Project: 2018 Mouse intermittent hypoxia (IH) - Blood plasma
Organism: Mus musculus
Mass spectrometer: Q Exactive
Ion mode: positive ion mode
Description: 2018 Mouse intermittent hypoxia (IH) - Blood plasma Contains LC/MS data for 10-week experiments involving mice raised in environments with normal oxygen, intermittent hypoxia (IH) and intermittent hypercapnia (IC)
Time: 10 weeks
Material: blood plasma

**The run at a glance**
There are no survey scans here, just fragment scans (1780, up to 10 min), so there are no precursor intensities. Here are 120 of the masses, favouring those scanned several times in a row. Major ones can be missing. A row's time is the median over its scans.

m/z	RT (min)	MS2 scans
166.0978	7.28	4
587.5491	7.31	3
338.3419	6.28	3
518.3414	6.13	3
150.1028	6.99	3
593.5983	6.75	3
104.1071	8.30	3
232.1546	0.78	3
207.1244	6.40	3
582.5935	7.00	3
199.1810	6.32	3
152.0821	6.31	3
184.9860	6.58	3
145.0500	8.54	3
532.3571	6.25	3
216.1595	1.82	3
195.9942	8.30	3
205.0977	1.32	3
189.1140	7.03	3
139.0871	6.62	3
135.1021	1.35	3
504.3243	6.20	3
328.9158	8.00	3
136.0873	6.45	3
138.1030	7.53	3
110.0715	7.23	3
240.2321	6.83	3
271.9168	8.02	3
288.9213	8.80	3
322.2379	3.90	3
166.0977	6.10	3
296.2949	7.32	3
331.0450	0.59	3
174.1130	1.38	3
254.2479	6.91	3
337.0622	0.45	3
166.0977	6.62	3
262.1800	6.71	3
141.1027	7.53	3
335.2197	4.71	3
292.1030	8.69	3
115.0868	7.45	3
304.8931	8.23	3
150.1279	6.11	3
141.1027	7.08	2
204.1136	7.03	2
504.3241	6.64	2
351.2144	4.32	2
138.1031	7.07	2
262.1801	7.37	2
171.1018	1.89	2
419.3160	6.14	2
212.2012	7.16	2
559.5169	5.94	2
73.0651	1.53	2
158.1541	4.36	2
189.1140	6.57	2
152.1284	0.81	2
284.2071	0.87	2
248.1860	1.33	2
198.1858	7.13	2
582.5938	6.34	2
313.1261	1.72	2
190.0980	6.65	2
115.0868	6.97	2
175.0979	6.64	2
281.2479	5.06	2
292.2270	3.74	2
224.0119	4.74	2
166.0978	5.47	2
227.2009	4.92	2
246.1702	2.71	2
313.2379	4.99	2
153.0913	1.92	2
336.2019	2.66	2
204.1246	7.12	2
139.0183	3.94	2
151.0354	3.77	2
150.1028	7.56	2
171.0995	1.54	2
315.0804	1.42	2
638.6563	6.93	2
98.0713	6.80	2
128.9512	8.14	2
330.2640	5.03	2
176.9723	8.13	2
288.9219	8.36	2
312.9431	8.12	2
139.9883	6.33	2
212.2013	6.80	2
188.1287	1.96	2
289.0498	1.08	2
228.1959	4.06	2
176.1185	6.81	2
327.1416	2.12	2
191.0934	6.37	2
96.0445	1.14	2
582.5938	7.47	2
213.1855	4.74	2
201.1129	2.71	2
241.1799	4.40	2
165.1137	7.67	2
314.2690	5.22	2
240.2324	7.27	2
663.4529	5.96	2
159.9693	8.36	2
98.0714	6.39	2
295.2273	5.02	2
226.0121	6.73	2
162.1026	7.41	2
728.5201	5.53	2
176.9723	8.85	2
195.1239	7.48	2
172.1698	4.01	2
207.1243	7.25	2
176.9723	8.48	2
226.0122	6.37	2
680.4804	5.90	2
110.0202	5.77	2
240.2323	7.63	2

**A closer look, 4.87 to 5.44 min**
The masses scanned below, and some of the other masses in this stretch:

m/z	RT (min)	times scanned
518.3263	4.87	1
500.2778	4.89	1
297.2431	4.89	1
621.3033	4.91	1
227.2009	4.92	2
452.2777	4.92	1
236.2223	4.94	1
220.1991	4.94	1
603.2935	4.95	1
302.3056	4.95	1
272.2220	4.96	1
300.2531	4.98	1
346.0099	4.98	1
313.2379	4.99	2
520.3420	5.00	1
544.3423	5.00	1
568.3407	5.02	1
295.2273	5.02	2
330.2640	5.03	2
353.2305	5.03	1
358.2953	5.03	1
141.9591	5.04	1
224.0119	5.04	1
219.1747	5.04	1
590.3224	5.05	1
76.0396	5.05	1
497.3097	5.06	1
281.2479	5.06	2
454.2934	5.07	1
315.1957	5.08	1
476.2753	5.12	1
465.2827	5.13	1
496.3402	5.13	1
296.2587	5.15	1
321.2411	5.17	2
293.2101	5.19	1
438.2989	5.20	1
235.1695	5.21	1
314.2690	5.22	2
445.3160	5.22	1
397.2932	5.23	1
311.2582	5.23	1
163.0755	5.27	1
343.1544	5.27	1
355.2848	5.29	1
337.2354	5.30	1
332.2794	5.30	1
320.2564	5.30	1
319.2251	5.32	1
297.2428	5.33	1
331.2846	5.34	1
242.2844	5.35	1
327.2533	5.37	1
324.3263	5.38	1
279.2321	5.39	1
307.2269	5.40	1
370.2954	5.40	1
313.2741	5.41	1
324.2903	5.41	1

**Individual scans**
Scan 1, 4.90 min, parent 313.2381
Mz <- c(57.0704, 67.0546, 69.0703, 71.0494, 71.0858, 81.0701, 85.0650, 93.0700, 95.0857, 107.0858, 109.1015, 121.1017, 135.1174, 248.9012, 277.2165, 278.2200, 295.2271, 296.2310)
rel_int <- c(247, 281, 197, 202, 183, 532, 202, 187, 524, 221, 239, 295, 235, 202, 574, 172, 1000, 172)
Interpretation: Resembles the [M+H-H2O]+ spectrum of FA 18:2;O3 (m/z 311.2217); the precursor differs by +H2. That gives C18H33O4+. The link is tentative.
Assigned peaks:
m/z 295.2271 C18H31O3+ loss of H2O
m/z 277.2165 C18H29O2+ loss of 2 H2O
m/z 135.1174 C10H15+ loss of C8H18O4
m/z 121.1017 C9H13+ loss of C9H20O4
m/z 109.1015 C8H13+
m/z 107.0858 C8H11+
m/z 95.0857 C7H11+
m/z 93.0700 C7H9+
m/z 85.0650 C5H9O+
m/z 81.0701 C6H9+
m/z 71.0858 C5H11+
m/z 69.0703 C5H9+
m/z 67.0546 C5H7+
m/z 57.0704 C4H9+

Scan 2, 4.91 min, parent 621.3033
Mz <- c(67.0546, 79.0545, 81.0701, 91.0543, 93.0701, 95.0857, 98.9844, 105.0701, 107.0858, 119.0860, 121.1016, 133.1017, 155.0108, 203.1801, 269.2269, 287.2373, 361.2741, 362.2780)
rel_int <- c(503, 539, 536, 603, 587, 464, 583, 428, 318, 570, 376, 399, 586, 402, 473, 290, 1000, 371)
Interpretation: A weak lead: LPI 20:4, C29H49O12P, [M+H]+.
Assigned peaks:
m/z 361.2741 C23H37O3+
m/z 287.2373 C20H31O+
m/z 269.2269 C20H29+
m/z 203.1801 C15H23+
m/z 155.0108 C3H8O5P+
m/z 133.1017 C10H13+
m/z 121.1016 C9H13+
m/z 119.0860 C9H11+
m/z 107.0858 C8H11+
m/z 105.0701 C8H9+
m/z 98.9844 H4O4P+
m/z 95.0857 C7H11+
m/z 93.0701 C7H9+
m/z 91.0543 C7H7+
m/z 81.0701 C6H9+
m/z 79.0545 C6H7+
m/z 67.0546 C5H7+

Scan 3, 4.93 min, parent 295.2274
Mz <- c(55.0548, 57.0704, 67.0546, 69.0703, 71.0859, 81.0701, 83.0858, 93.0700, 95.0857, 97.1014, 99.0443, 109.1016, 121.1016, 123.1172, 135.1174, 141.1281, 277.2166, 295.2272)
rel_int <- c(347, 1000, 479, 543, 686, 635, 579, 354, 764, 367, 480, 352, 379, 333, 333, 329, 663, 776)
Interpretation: Composition C18H31O3+; not identified further.
Assigned peaks:
m/z 295.2272 C18H31O3+ precursor
m/z 277.2166 C18H29O2+ loss of H2O
m/z 141.1281 C9H17O+ loss of C9H14O2
m/z 135.1174 C10H15+ loss of C8H16O3
m/z 123.1172 C9H15+ loss of C9H16O3
m/z 121.1016 C9H13+ loss of C9H18O3
m/z 109.1016 C8H13+ loss of C10H18O3
m/z 99.0443 C5H7O2+ loss of C13H24O
m/z 97.1014 C7H13+ loss of C11H18O3
m/z 95.0857 C7H11+
m/z 93.0700 C7H9+
m/z 83.0858 C6H11+
m/z 81.0701 C6H9+
m/z 71.0859 C5H11+
m/z 69.0703 C5H9+
m/z 67.0546 C5H7+
m/z 57.0704 C4H9+
m/z 55.0548 C4H7+

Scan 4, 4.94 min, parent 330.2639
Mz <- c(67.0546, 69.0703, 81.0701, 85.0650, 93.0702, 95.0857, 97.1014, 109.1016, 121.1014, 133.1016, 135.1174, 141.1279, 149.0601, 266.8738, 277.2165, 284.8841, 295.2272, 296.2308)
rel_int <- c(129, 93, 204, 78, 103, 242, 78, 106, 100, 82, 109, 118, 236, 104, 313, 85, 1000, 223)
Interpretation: C18H36NO4+; most likely C18H32O4 as [M+NH4]+. No structure assigned.
Assigned peaks:
m/z 295.2272 C18H31O3+ loss of H2O + NH3
m/z 277.2165 C18H29O2+ loss of 2 H2O + NH3
m/z 149.0601 C9H9O2+
m/z 141.1279 C9H17O+ loss of C9H19NO3
m/z 135.1174 C10H15+
m/z 133.1016 C10H13+
m/z 121.1014 C9H13+
m/z 109.1016 C8H13+
m/z 97.1014 C7H13+
m/z 95.0857 C7H11+
m/z 93.0702 C7H9+
m/z 85.0650 C5H9O+
m/z 81.0701 C6H9+
m/z 69.0703 C5H9+
m/z 67.0546 C5H7+

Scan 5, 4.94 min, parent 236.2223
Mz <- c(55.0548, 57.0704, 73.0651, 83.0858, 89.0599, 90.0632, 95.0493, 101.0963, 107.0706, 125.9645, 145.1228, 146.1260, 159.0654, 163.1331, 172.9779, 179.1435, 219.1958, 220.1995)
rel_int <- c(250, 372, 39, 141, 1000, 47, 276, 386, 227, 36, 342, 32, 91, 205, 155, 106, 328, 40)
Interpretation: [M+NH4]+ of C12H26O3, probably 1-[2-(2-butoxyethoxy)ethoxy]butane, CCCCOCCOCCOCCCC.
Assigned peaks:
m/z 219.1958 C12H27O3+ loss of NH3
m/z 163.1331 C8H19O3+ (*OCCOCCOCCCC)
m/z 107.0706 C4H11O3+ loss of C8H19N
m/z 101.0963 C6H13O+ (*CCOCCCC)
m/z 83.0858 C6H11+
m/z 57.0704 C4H9+ (*CCCC)
m/z 55.0548 C4H7+
Structure candidates for C12H26O3 [M+NH4]+, most likely first:
1-[2-(2-butoxyethoxy)ethoxy]butane, CCCCOCCOCCOCCCC, p=0.75
not listed, p=0.25

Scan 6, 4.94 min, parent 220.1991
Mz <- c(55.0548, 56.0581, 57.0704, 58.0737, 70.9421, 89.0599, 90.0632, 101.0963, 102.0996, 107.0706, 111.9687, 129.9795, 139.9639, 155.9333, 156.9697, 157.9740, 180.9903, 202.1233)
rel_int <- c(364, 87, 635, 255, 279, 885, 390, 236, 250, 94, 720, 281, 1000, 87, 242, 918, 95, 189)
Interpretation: Composition C12H27O3+; not identified further. What was isolated is the M+1 isotope of that ion.

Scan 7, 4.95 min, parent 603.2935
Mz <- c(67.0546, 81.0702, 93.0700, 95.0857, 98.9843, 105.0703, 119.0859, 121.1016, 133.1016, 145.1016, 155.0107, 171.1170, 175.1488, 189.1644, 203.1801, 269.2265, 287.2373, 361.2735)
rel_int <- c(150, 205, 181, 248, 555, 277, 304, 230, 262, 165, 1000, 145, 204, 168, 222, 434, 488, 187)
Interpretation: Comes out with scan 2, and together they fit one molecule, C29H49O12P, as [M+H]+ there and [M+H-H2O]+ here. So this ion is probably C29H48O11P+.
Assigned peaks:
m/z 361.2735 C23H37O3+
m/z 287.2373 C20H31O+
m/z 269.2265 C20H29+
m/z 203.1801 C15H23+
m/z 189.1644 C14H21+
m/z 175.1488 C13H19+
m/z 171.1170 C13H15+
m/z 155.0107 C3H8O5P+
m/z 145.1016 C11H13+
m/z 133.1016 C10H13+
m/z 121.1016 C9H13+
m/z 119.0859 C9H11+
m/z 105.0703 C8H9+
m/z 98.9843 H4O4P+
m/z 95.0857 C7H11+
m/z 93.0700 C7H9+
m/z 81.0702 C6H9+
m/z 67.0546 C5H7+

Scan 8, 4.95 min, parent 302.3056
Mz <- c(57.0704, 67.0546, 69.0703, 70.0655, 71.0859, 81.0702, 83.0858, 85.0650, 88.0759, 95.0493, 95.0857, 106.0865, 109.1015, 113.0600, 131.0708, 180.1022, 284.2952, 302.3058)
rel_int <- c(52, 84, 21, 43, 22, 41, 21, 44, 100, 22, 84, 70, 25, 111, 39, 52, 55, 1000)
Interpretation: Composition C18H40NO2+; not identified further.
Assigned peaks:
m/z 302.3058 C18H40NO2+ precursor
m/z 284.2952 C18H38NO+ loss of H2O
m/z 109.1015 C8H13+
m/z 95.0857 C7H11+
m/z 85.0650 C5H9O+
m/z 83.0858 C6H11+
m/z 81.0702 C6H9+
m/z 71.0859 C5H11+
m/z 69.0703 C5H9+
m/z 67.0546 C5H7+
m/z 57.0704 C4H9+

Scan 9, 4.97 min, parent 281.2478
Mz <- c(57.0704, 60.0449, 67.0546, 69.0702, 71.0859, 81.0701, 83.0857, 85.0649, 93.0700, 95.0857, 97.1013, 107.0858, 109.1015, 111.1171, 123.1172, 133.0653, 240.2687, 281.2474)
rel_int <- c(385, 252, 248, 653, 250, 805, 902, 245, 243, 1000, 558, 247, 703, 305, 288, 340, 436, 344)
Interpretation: Composition C18H33O2+; not identified further.
Assigned peaks:
m/z 281.2474 C18H33O2+ precursor
m/z 123.1172 C9H15+ loss of C9H18O2
m/z 111.1171 C8H15+ loss of C10H18O2
m/z 109.1015 C8H13+ loss of C10H20O2
m/z 107.0858 C8H11+ loss of C10H22O2
m/z 97.1013 C7H13+ loss of C11H20O2
m/z 95.0857 C7H11+ loss of C11H22O2
m/z 93.0700 C7H9+ loss of C11H24O2
m/z 85.0649 C5H9O+ loss of C13H24O
m/z 83.0857 C6H11+ loss of C12H22O2
m/z 81.0701 C6H9+
m/z 71.0859 C5H11+
m/z 69.0702 C5H9+
m/z 67.0546 C5H7+
m/z 57.0704 C4H9+

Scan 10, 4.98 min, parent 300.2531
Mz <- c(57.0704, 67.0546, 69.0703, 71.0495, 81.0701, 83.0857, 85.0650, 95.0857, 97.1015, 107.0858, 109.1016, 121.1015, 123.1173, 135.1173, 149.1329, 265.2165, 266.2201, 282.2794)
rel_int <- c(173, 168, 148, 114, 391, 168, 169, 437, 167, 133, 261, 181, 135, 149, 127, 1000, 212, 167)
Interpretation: Best ion formula, uncertain: C17H34NO3+.
Assigned peaks:
m/z 265.2165 C17H29O2+ loss of H2O + NH3
m/z 149.1329 C11H17+
m/z 135.1173 C10H15+
m/z 123.1173 C9H15+ loss of C8H19NO3
m/z 121.1015 C9H13+
m/z 109.1016 C8H13+ loss of C9H21NO3
m/z 107.0858 C8H11+
m/z 97.1015 C7H13+
m/z 95.0857 C7H11+
m/z 85.0650 C5H9O+
m/z 83.0857 C6H11+
m/z 81.0701 C6H9+
m/z 71.0495 C4H7O+
m/z 69.0703 C5H9+
m/z 67.0546 C5H7+
m/z 57.0704 C4H9+

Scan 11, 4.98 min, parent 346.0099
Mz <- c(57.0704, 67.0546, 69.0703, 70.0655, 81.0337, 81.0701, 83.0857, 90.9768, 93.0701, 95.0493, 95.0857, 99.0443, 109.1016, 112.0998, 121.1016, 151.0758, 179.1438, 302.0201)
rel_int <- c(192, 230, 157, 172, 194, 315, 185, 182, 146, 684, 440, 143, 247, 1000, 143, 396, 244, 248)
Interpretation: Precursor loses CO2 to 302.0201. Low-mass fragments fit 121.1016 C9H13+, 109.1016 C8H13+, 99.0443 C5H7O2+, 95.0857 C7H11+, 95.0493 C6H7O+, 93.0701 C7H9+, 83.0857 C6H11+, 81.0701 C6H9+, 81.0337 C5H5O+, 70.0655 C4H8N+, 69.0703 C5H9+, 67.0546 C5H7+, 57.0704 C4H9+. Formula: undetermined. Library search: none.

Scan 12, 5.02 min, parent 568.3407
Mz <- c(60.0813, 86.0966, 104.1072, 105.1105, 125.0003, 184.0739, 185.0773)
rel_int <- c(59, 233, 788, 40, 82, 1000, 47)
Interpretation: [M+H]+ of LPC 22:6, C30H50NO7P (rule-based lipid annotation).
Assigned peaks:
m/z 184.0739 C5H15NO4P+
m/z 125.0003 C2H6O4P+
m/z 104.1072 C5H14NO+
m/z 86.0966 C5H12N+
m/z 60.0813 C3H10N+

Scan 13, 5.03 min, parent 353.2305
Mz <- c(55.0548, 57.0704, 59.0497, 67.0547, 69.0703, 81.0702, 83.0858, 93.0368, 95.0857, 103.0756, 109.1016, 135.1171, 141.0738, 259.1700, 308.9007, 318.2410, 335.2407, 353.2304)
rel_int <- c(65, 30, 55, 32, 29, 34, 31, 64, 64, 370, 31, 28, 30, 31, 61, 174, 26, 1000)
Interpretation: C18H34NaO5+; most likely C18H34O5 as [M+Na]+. No structure assigned.
Assigned peaks:
m/z 353.2304 C18H34NaO5+ precursor
m/z 135.1171 C10H15+
m/z 109.1016 C8H13+
m/z 103.0756 C5H11O2+
m/z 95.0857 C7H11+
m/z 83.0858 C6H11+
m/z 81.0702 C6H9+
m/z 69.0703 C5H9+
m/z 67.0547 C5H7+
m/z 59.0497 C3H7O+
m/z 57.0704 C4H9+
m/z 55.0548 C4H7+

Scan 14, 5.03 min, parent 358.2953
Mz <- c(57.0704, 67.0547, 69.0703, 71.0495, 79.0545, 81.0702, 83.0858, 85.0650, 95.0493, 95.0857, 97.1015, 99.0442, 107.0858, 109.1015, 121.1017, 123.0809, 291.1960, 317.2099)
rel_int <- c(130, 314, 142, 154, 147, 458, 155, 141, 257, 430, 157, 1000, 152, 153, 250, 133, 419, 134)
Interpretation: Best ion formula, uncertain: C20H40NO4+. This scan alone may not settle the call.
Assigned peaks:
m/z 123.0809 C8H11O+
m/z 121.1017 C9H13+
m/z 109.1015 C8H13+
m/z 107.0858 C8H11+
m/z 99.0442 C5H7O2+
m/z 97.1015 C7H13+
m/z 95.0857 C7H11+
m/z 95.0493 C6H7O+
m/z 85.0650 C5H9O+
m/z 83.0858 C6H11+
m/z 81.0702 C6H9+
m/z 79.0545 C6H7+
m/z 71.0495 C4H7O+
m/z 69.0703 C5H9+
m/z 67.0547 C5H7+
m/z 57.0704 C4H9+

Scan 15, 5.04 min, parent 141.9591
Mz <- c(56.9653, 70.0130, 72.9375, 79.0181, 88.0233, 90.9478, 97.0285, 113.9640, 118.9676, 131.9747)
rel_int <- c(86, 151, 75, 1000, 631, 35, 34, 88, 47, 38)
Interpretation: Likely inorganic or metal-containing ion.

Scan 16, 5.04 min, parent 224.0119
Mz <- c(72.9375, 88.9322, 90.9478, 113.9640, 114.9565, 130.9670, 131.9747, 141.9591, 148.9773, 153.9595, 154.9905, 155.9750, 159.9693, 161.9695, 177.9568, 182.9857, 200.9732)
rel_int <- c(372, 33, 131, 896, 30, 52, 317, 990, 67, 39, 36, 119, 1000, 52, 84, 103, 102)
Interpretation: Likely inorganic or metal-containing ion.

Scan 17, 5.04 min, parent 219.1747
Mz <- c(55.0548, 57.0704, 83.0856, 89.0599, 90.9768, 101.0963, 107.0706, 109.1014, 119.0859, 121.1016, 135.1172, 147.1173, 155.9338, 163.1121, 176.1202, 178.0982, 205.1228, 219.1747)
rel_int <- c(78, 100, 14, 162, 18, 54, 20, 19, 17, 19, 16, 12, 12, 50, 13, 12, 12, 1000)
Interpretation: Composition C15H23O+; not identified further.
Assigned peaks:
m/z 219.1747 C15H23O+ precursor
m/z 163.1121 C11H15O+ loss of C4H8
m/z 147.1173 C11H15+ loss of C4H8O
m/z 135.1172 C10H15+ loss of C5H8O
m/z 121.1016 C9H13+ loss of C6H10O
m/z 119.0859 C9H11+ loss of C6H12O
m/z 109.1014 C8H13+ loss of C7H10O
m/z 101.0963 C6H13O+ loss of C9H10
m/z 83.0856 C6H11+ loss of C9H12O
m/z 57.0704 C4H9+ loss of C11H14O
m/z 55.0548 C4H7+ loss of C11H16O

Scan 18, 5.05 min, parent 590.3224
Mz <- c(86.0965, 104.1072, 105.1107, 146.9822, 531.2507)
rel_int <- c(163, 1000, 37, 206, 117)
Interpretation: Appears at about the same time as scan 12, and the two masses fit one molecule, C30H50NO7P, as [M+H]+ there and [M+Na]+ here. A weak lead: LPC 22:6, C30H50NO7P, [M+Na]+.
Assigned peaks:
m/z 531.2507 C27H41NaO7P+ loss of C3H9N
m/z 146.9822 C2H5NaO4P+
m/z 104.1072 C5H14NO+
m/z 86.0965 C5H12N+

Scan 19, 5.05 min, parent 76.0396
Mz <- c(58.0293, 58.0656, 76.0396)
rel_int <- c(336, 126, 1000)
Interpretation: C2H6NO2+; most likely C2H5NO2 as [M+H]+. No structure assigned.
Assigned peaks:
m/z 76.0396 C2H6NO2+ precursor
m/z 58.0293 C2H4NO+ loss of H2O
Structure candidates for C2H5NO2 [M+H]+, most likely first:
Glycine, NCC(=O)O, p=0.45
not listed, p=0.55

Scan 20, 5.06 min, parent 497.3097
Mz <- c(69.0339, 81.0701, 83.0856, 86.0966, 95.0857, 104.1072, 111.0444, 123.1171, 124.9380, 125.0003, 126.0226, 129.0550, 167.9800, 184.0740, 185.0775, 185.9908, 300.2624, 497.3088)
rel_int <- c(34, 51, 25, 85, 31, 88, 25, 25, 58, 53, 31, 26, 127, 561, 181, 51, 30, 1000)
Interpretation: Low-mass fragments fit 104.1072 C5H14NO+, 95.0857 C7H11+, 86.0966 C5H12N+, 81.0701 C6H9+, 69.0339 C4H5O+. Formula: undetermined. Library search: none.

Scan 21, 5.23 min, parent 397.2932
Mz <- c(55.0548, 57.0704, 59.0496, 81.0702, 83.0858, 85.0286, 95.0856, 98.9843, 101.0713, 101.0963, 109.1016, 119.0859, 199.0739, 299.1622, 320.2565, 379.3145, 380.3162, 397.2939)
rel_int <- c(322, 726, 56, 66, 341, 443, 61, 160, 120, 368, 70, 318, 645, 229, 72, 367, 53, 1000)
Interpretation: Low-mass fragments fit 119.0859 C9H11+, 109.1016 C8H13+, 101.0963 C6H13O+, 101.0713 C4H9N2O+, 95.0856 C7H11+, 85.0286 C4H5O2+, 83.0858 C6H11+, 81.0702 C6H9+, 59.0496 C3H7O+, 57.0704 C4H9+, 55.0548 C4H7+. Formula: undetermined. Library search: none.

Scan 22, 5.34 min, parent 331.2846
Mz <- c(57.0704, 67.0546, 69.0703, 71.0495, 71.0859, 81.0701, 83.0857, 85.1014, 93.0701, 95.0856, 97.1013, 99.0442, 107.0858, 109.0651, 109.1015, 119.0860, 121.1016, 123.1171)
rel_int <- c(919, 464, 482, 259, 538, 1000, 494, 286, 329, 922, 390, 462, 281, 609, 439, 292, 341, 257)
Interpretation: C19H39O4+; most likely C19H38O4 as [M+H]+. No structure assigned.
Assigned peaks:
m/z 123.1171 C9H15+
m/z 121.1016 C9H13+
m/z 119.0860 C9H11+
m/z 109.1015 C8H13+
m/z 109.0651 C7H9O+
m/z 107.0858 C8H11+
m/z 99.0442 C5H7O2+
m/z 97.1013 C7H13+
m/z 95.0856 C7H11+
m/z 93.0701 C7H9+
m/z 85.1014 C6H13+
m/z 83.0857 C6H11+
m/z 81.0701 C6H9+
m/z 71.0859 C5H11+
m/z 71.0495 C4H7O+
m/z 69.0703 C5H9+
m/z 67.0546 C5H7+
m/z 57.0704 C4H9+

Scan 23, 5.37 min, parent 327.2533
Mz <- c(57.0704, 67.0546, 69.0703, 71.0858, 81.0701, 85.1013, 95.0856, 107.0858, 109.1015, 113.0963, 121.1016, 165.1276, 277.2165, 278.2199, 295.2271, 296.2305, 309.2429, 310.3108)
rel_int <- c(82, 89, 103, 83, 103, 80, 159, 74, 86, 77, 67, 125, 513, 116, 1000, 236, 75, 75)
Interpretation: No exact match. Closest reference: FA 18:1;O methyl ester ([M+H-H2O]+ 295.2632), shifted by +31.9898 (+O2). That gives C19H35O4+. The scaffold is a hypothesis.
Assigned peaks:
m/z 295.2271 C18H31O3+ loss of CH4O
m/z 277.2165 C18H29O2+
m/z 165.1276 C11H17O+ loss of C8H18O3
m/z 121.1016 C9H13+
m/z 109.1015 C8H13+
m/z 107.0858 C8H11+
m/z 95.0856 C7H11+
m/z 85.1013 C6H13+
m/z 81.0701 C6H9+
m/z 71.0858 C5H11+
m/z 69.0703 C5H9+
m/z 67.0546 C5H7+
m/z 57.0704 C4H9+

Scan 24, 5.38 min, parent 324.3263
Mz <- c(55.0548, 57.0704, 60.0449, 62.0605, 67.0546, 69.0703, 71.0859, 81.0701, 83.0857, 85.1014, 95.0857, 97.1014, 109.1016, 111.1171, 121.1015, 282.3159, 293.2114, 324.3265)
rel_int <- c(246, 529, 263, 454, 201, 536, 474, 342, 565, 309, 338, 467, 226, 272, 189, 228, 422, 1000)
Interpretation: Composition C21H42NO+; not identified further.
Assigned peaks:
m/z 324.3265 C21H42NO+ precursor
m/z 282.3159 C19H40N+ loss of C2H2O
m/z 121.1015 C9H13+
m/z 111.1171 C8H15+
m/z 109.1016 C8H13+
m/z 97.1014 C7H13+
m/z 95.0857 C7H11+
m/z 85.1014 C6H13+
m/z 83.0857 C6H11+
m/z 81.0701 C6H9+
m/z 71.0859 C5H11+
m/z 69.0703 C5H9+
m/z 67.0546 C5H7+
m/z 62.0605 C2H8NO+
m/z 60.0449 C2H6NO+
m/z 57.0704 C4H9+
m/z 55.0548 C4H7+

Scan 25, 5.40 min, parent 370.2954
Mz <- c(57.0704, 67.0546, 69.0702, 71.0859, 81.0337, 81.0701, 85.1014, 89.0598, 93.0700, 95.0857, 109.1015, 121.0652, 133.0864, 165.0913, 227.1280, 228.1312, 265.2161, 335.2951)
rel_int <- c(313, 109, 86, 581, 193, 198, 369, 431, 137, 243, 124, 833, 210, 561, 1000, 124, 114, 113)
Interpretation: C21H40NO4+; most likely C21H36O4 as [M+NH4]+. No structure assigned.
Assigned peaks:
m/z 265.2161 C17H29O2+ loss of C4H11NO2
m/z 227.1280 C12H19O4+ loss of C9H21N
m/z 165.0913 C10H13O2+
m/z 121.0652 C8H9O+
m/z 109.1015 C8H13+
m/z 95.0857 C7H11+
m/z 93.0700 C7H9+
m/z 85.1014 C6H13+
m/z 81.0701 C6H9+
m/z 81.0337 C5H5O+
m/z 71.0859 C5H11+
m/z 69.0702 C5H9+
m/z 67.0546 C5H7+
m/z 57.0704 C4H9+

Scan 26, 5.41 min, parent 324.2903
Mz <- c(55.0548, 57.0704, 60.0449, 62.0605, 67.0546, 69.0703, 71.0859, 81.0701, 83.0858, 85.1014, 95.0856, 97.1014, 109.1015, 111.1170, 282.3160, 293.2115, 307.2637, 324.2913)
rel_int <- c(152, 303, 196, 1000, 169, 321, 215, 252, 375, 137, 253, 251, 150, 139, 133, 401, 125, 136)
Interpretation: Level 3: NAE 18:2 | C20H37NO2 | [M+H]+.
Assigned peaks:
m/z 324.2913 C20H38NO2+ precursor
m/z 307.2637 C20H35O2+ loss of NH3
m/z 111.1170 C8H15+
m/z 109.1015 C8H13+
m/z 97.1014 C7H13+
m/z 95.0856 C7H11+
m/z 85.1014 C6H13+
m/z 83.0858 C6H11+
m/z 81.0701 C6H9+
m/z 71.0859 C5H11+
m/z 69.0703 C5H9+
m/z 67.0546 C5H7+
m/z 62.0605 C2H8NO+
m/z 60.0449 C2H6NO+
m/z 57.0704 C4H9+
m/z 55.0548 C4H7+

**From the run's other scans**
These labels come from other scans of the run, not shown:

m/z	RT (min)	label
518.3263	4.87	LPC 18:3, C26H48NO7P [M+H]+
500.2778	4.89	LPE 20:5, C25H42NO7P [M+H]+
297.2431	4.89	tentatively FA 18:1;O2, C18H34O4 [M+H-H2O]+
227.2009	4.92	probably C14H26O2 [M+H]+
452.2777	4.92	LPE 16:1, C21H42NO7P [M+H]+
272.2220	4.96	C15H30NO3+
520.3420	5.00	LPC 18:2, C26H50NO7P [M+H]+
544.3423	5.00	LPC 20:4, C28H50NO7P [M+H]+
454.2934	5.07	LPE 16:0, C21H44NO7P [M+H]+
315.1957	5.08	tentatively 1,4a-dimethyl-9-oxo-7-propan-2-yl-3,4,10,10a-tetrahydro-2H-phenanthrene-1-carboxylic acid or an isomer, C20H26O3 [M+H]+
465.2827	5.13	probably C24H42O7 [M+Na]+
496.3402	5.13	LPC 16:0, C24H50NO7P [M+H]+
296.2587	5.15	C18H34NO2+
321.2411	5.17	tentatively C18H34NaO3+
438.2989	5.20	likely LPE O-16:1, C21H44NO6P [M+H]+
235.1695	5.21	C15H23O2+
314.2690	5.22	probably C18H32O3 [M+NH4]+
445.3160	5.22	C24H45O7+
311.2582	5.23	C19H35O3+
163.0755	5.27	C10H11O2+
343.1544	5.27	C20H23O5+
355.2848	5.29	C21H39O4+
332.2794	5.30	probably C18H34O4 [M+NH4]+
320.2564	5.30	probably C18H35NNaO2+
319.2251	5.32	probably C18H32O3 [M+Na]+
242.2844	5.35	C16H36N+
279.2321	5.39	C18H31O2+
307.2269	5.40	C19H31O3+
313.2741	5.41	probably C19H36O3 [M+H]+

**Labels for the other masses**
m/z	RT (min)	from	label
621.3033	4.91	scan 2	tentatively LPI 20:4, C29H49O12P [M+H]+
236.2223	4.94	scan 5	likely 1-[2-(2-butoxyethoxy)ethoxy]butane, C12H26O3 [M+NH4]+, usually a lab contaminant
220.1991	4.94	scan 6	perhaps an isotope peak of C12H27O3+
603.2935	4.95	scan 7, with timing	probably [M+H-H2O]+ of the molecule that gives 621.3033 (tentatively LPI 20:4)
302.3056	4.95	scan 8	C18H40NO2+
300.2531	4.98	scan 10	tentatively C17H34NO3+
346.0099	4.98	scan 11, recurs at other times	not assigned (perhaps background, or a peak's tail)
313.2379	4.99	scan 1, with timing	probably [M+H]+ of the molecule that gives 330.2640 (C18H32O4)
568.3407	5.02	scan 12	LPC 22:6, C30H50NO7P [M+H]+
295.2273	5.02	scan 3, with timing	probably [M+H-H2O]+ of the molecule that gives 330.2640 (C18H32O4)
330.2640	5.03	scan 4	probably C18H32O4 [M+NH4]+
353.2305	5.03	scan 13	probably C18H34O5 [M+Na]+
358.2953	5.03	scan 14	tentatively C20H40NO4+
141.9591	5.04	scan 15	probably an inorganic or metal-containing ion
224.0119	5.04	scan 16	probably an inorganic or metal-containing ion
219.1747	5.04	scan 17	C15H23O+
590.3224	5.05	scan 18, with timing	probably [M+Na]+ of the molecule that gives 568.3407 (LPC 22:6)
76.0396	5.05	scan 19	probably C2H5NO2 [M+H]+
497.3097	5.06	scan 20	not assigned
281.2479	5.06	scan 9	C18H33O2+
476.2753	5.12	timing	probably [M+Na]+ of the molecule that gives 454.2934 (LPE 16:0)
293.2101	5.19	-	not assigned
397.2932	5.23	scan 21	not assigned
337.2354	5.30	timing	probably [M+Na]+ of the molecule that gives 332.2794 (C18H34O4)
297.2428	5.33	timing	probably [M+H-H2O]+ of the molecule that gives 332.2794 (C18H34O4)
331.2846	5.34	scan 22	probably C19H38O4 [M+H]+
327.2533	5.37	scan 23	C19H35O4+
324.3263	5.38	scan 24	C21H42NO+
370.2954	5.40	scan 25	probably C21H36O4 [M+NH4]+
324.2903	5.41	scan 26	NAE 18:2, C20H37NO2 [M+H]+

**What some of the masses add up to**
- At 4.91 min, 2 masses probably come from one molecule, tentatively LPI 20:4 (C29H49O12P): 621.3033 [M+H]+ and 603.2935 [M+H-H2O]+.
- At 5.02 min, 2 masses probably come from one molecule, LPC 22:6 (C30H50NO7P): 568.3407 [M+H]+ and 590.3224 [M+Na]+.
- At 5.03 min, 3 masses probably come from one molecule, C18H32O4: 330.2640 [M+NH4]+, 313.2379 [M+H]+ and 295.2273 [M+H-H2O]+.
- At 5.07 min, 2 masses probably come from one molecule, LPE 16:0 (C21H44NO7P): 454.2934 [M+H]+ and 476.2753 [M+Na]+.
- At 5.30 min, 3 masses probably come from one molecule, C18H34O4: 332.2794 [M+NH4]+, 337.2354 [M+Na]+ and 297.2428 [M+H-H2O]+.